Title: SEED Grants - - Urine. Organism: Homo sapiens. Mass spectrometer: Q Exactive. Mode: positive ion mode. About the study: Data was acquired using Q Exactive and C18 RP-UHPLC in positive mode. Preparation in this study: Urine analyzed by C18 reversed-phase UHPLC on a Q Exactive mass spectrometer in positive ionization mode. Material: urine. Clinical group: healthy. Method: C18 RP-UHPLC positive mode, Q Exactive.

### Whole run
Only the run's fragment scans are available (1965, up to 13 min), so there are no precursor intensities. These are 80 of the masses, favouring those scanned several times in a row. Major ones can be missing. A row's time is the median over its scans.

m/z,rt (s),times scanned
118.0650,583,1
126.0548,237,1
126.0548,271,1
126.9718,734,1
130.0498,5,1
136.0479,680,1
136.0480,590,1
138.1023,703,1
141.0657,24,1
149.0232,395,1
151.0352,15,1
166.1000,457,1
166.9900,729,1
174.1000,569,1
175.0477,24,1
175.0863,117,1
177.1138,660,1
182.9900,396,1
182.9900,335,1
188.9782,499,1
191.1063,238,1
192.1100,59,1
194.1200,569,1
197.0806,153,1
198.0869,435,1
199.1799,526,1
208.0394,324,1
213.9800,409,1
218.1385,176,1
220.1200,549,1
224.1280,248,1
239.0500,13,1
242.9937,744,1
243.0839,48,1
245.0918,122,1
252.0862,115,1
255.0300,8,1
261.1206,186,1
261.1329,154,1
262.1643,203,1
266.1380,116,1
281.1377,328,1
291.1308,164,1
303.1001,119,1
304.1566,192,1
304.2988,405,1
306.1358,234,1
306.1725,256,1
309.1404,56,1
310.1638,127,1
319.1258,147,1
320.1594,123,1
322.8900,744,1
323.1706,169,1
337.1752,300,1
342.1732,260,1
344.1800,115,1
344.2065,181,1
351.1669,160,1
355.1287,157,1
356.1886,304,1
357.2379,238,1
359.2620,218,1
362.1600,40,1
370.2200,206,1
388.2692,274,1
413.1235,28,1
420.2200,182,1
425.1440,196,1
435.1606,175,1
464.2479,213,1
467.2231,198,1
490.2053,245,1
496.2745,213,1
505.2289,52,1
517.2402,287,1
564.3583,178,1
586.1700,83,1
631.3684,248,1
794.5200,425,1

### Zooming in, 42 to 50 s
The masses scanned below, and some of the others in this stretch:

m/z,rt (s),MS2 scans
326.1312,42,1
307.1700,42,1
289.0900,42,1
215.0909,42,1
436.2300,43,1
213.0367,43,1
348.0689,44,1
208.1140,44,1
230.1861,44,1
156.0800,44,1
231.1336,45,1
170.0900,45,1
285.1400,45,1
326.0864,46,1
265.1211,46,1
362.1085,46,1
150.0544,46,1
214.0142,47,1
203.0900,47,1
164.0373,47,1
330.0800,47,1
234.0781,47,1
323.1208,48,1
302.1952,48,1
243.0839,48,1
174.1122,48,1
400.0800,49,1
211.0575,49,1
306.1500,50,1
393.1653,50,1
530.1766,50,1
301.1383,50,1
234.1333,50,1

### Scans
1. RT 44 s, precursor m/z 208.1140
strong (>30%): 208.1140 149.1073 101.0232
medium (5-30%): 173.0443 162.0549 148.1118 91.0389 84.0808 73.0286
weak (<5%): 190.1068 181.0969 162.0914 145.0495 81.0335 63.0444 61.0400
Low-mass fragments fit 148.1118 C10H14N+, 84.0808 C5H10N+.

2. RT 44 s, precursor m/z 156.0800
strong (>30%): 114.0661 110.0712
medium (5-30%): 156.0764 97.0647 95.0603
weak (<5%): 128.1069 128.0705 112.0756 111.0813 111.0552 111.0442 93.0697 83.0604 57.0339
Low-mass fragments fit 97.0647 C6H9O+.

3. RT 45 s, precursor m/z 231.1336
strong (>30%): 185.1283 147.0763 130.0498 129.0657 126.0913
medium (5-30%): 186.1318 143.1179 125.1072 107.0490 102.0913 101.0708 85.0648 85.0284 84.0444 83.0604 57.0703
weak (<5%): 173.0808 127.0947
Fragments: 147.0763 C5H11N2O3+, 130.0498 C5H8NO3+. Ion C10H19N2O4+, likely [M+H]+ of C10H18N2O4; structure open. Class: Carboxylic acids and derivatives.
Candidates for C10H18N2O4 [M+H]+, with the chance of each: valerylglutamine, CCCCC(=O)NC(CCC(N)=O)C(=O)O, p=0.21; isovalerylglutamine, CC(C)CC(=O)NC(CCC(N)=O)C(=O)O, p=0.06; something else, p=0.73

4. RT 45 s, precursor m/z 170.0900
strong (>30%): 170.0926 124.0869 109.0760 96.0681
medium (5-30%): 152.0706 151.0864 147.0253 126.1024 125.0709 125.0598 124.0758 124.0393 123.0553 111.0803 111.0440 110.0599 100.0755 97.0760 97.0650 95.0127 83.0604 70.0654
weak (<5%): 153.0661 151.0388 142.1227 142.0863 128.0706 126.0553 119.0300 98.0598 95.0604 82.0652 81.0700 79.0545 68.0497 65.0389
Fragments: 124.0869 C6H10N3+, 109.0760 C6H9N2+. Ion C7H12N3O2+, likely [M+H]+ of C7H11N3O2; structure open.
Candidates for C7H11N3O2 [M+H]+, with the chance of each: 1-Methyl-L-histidine, Cn1cnc(CC(N)C(=O)O)c1, p=0.09; 3-methylhistidine, Cn1cncc1CC(N)C(=O)O, p=0.03; something else, p=0.88

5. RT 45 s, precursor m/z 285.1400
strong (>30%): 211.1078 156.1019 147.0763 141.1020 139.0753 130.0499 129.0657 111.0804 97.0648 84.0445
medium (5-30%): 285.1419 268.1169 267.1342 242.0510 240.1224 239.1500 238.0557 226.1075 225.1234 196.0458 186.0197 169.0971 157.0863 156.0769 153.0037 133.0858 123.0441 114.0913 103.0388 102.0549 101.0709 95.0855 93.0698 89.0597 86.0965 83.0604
Low-mass fragments fit 147.0763 C5H11N2O3+, 141.1020 C7H13N2O+, 129.0657 C5H9N2O2+, 93.0698 C7H9+, 84.0445 C4H6NO+. Commonly read as 84.0445 (glutamate or glutamine fragment), though other structures fit.

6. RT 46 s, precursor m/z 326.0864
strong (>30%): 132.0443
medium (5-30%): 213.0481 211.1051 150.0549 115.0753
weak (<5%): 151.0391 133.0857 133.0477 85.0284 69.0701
Peaks explained: 150.0549 C8H8NO2+, 132.0443 C8H6NO+, 115.0753 C6H11O2+. The ion is C14H16NO8+. Class: Organooxygen compounds.

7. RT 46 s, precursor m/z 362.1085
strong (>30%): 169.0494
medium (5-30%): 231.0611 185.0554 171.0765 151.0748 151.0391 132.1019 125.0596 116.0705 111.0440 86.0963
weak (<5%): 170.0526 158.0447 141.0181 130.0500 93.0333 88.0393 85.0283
Fragments: 169.0494 C8H9O4+, 151.0391 C8H7O3+, 125.0596 C7H9O2+, 111.0440 C6H7O2+. Ion C14H20NO10+, likely [M+NH4]+ of C14H16O10; structure open.

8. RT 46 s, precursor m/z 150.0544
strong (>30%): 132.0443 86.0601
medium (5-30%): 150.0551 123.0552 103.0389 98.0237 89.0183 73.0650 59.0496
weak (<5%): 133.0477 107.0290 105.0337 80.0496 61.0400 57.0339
Peaks explained: 132.0443 C8H6NO+, 98.0237 C4H4NO2+. The ion is C8H8NO2+.

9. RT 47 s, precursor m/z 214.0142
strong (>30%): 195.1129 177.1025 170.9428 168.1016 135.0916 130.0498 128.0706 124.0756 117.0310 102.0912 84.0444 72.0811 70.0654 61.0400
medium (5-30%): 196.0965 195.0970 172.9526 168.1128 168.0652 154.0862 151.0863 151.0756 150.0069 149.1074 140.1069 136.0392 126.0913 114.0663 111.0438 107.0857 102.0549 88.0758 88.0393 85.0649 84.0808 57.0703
Unassigned.

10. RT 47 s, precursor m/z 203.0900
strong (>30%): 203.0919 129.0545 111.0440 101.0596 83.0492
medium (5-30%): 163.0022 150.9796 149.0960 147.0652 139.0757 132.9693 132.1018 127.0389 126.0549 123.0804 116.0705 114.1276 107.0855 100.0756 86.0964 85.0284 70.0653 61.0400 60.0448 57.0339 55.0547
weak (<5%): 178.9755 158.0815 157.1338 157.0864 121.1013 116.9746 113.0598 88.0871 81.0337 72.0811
Low-mass fragments fit 129.0545 C6H9O3+, 111.0440 C6H7O2+, 101.0596 C5H9O2+, 83.0492 C5H7O+, 55.0547 C4H7+.

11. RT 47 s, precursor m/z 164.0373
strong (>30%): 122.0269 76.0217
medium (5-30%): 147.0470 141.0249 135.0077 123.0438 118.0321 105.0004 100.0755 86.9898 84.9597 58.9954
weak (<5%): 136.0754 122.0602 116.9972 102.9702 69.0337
Peaks explained: 122.0269 C3H8NO2S+, 76.0217 C2H6NS+. The ion is C5H10NO3S+. Possibly formed in the source.

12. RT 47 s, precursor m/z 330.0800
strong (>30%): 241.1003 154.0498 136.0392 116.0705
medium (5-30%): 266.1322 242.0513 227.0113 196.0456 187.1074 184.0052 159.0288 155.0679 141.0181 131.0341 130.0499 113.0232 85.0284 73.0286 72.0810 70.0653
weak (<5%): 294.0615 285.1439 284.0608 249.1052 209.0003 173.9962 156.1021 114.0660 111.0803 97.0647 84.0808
Fragments: 154.0498 C7H8NO3+, 136.0392 C7H6NO2+, 116.0705 C5H10NO2+. Ion C13H16NO9+, likely [M+H]+ of C13H15NO9; structure open. Class: Organooxygen compounds.

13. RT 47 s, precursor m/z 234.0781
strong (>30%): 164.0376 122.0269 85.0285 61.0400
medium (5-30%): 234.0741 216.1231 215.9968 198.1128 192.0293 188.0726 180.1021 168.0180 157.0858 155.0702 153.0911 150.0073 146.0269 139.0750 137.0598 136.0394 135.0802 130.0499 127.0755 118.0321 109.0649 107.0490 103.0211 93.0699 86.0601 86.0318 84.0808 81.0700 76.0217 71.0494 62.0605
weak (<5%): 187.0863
Peaks explained: 122.0269 C3H8NO2S+, 85.0285 C4H5O2+. Ion C9H16NO4S+, likely [M+H]+ of C9H15NO4S; structure open. Class: Carboxylic acids and derivatives.

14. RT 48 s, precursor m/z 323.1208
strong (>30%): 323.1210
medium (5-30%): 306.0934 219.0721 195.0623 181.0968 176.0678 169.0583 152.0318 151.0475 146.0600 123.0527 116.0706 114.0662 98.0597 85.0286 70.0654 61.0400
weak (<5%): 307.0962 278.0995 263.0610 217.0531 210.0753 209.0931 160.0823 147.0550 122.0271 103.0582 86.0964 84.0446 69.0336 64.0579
Assigned product ions: 306.0934 C13H17NNaO6+, 152.0318 C5H7NNaO3+, 70.0654 C4H8N+. Ion C13H20N2NaO6+, likely [M+Na]+ of C13H20N2O6; structure open. Class: Carboxylic acids and derivatives.

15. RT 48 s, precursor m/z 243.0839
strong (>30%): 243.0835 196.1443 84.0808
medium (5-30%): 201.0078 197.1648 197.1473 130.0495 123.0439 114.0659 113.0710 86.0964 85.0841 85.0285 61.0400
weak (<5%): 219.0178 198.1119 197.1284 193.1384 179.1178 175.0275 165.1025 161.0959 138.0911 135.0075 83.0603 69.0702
Low-mass fragments fit 114.0659 C4H8N3O+, 113.0710 C5H9N2O+, 85.0285 C4H5O2+, 84.0808 C5H10N+. Commonly read as 84.0808 (lysine or pipecolate immonium), though other structures fit.

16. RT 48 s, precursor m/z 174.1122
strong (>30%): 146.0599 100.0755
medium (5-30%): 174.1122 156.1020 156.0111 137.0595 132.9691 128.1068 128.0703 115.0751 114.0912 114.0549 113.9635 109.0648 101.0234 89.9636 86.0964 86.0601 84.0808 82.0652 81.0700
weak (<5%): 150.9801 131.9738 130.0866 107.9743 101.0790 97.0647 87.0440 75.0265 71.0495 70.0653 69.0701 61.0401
Ion C8H16NO3+, likely [M+H]+ of C8H15NO3; structure open.

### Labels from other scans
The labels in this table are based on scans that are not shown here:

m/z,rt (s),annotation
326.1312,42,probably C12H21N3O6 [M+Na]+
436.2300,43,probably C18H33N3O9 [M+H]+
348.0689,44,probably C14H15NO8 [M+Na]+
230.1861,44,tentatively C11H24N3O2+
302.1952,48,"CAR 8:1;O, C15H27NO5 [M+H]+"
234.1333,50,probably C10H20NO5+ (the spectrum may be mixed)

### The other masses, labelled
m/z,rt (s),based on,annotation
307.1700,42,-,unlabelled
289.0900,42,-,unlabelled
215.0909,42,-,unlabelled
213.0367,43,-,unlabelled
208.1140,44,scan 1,unlabelled
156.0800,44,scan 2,unlabelled
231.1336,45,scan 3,probably C10H18N2O4 [M+H]+
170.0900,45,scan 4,probably C7H11N3O2 [M+H]+
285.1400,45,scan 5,unlabelled
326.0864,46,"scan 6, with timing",probably [M+H]+ of the molecule that gives 348.0689 (C14H15NO8)
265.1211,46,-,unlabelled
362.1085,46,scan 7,probably C14H16O10 [M+NH4]+
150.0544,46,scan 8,C8H8NO2+
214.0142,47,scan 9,unlabelled
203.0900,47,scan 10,unlabelled
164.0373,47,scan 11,C5H10NO3S+
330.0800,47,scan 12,probably C13H15NO9 [M+H]+
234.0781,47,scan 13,probably C9H15NO4S [M+H]+
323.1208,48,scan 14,probably C13H20N2O6 [M+Na]+
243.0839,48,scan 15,unlabelled
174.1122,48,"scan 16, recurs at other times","probably C8H15NO3 [M+H]+ (perhaps background, or a peak's tail)"
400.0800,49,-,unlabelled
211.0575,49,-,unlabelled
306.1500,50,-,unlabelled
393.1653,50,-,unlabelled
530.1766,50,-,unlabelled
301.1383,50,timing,probably [M+H]+ of the molecule that gives 323.1208 (C13H20N2O6)

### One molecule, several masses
- At 44 s, 2 masses probably come from one molecule, C14H15NO8: 348.0689 [M+Na]+ and 326.0864 [M+H]+.
- At 48 s, 2 masses probably come from one molecule, C13H20N2O6: 323.1208 [M+Na]+ and 301.1383 [M+H]+.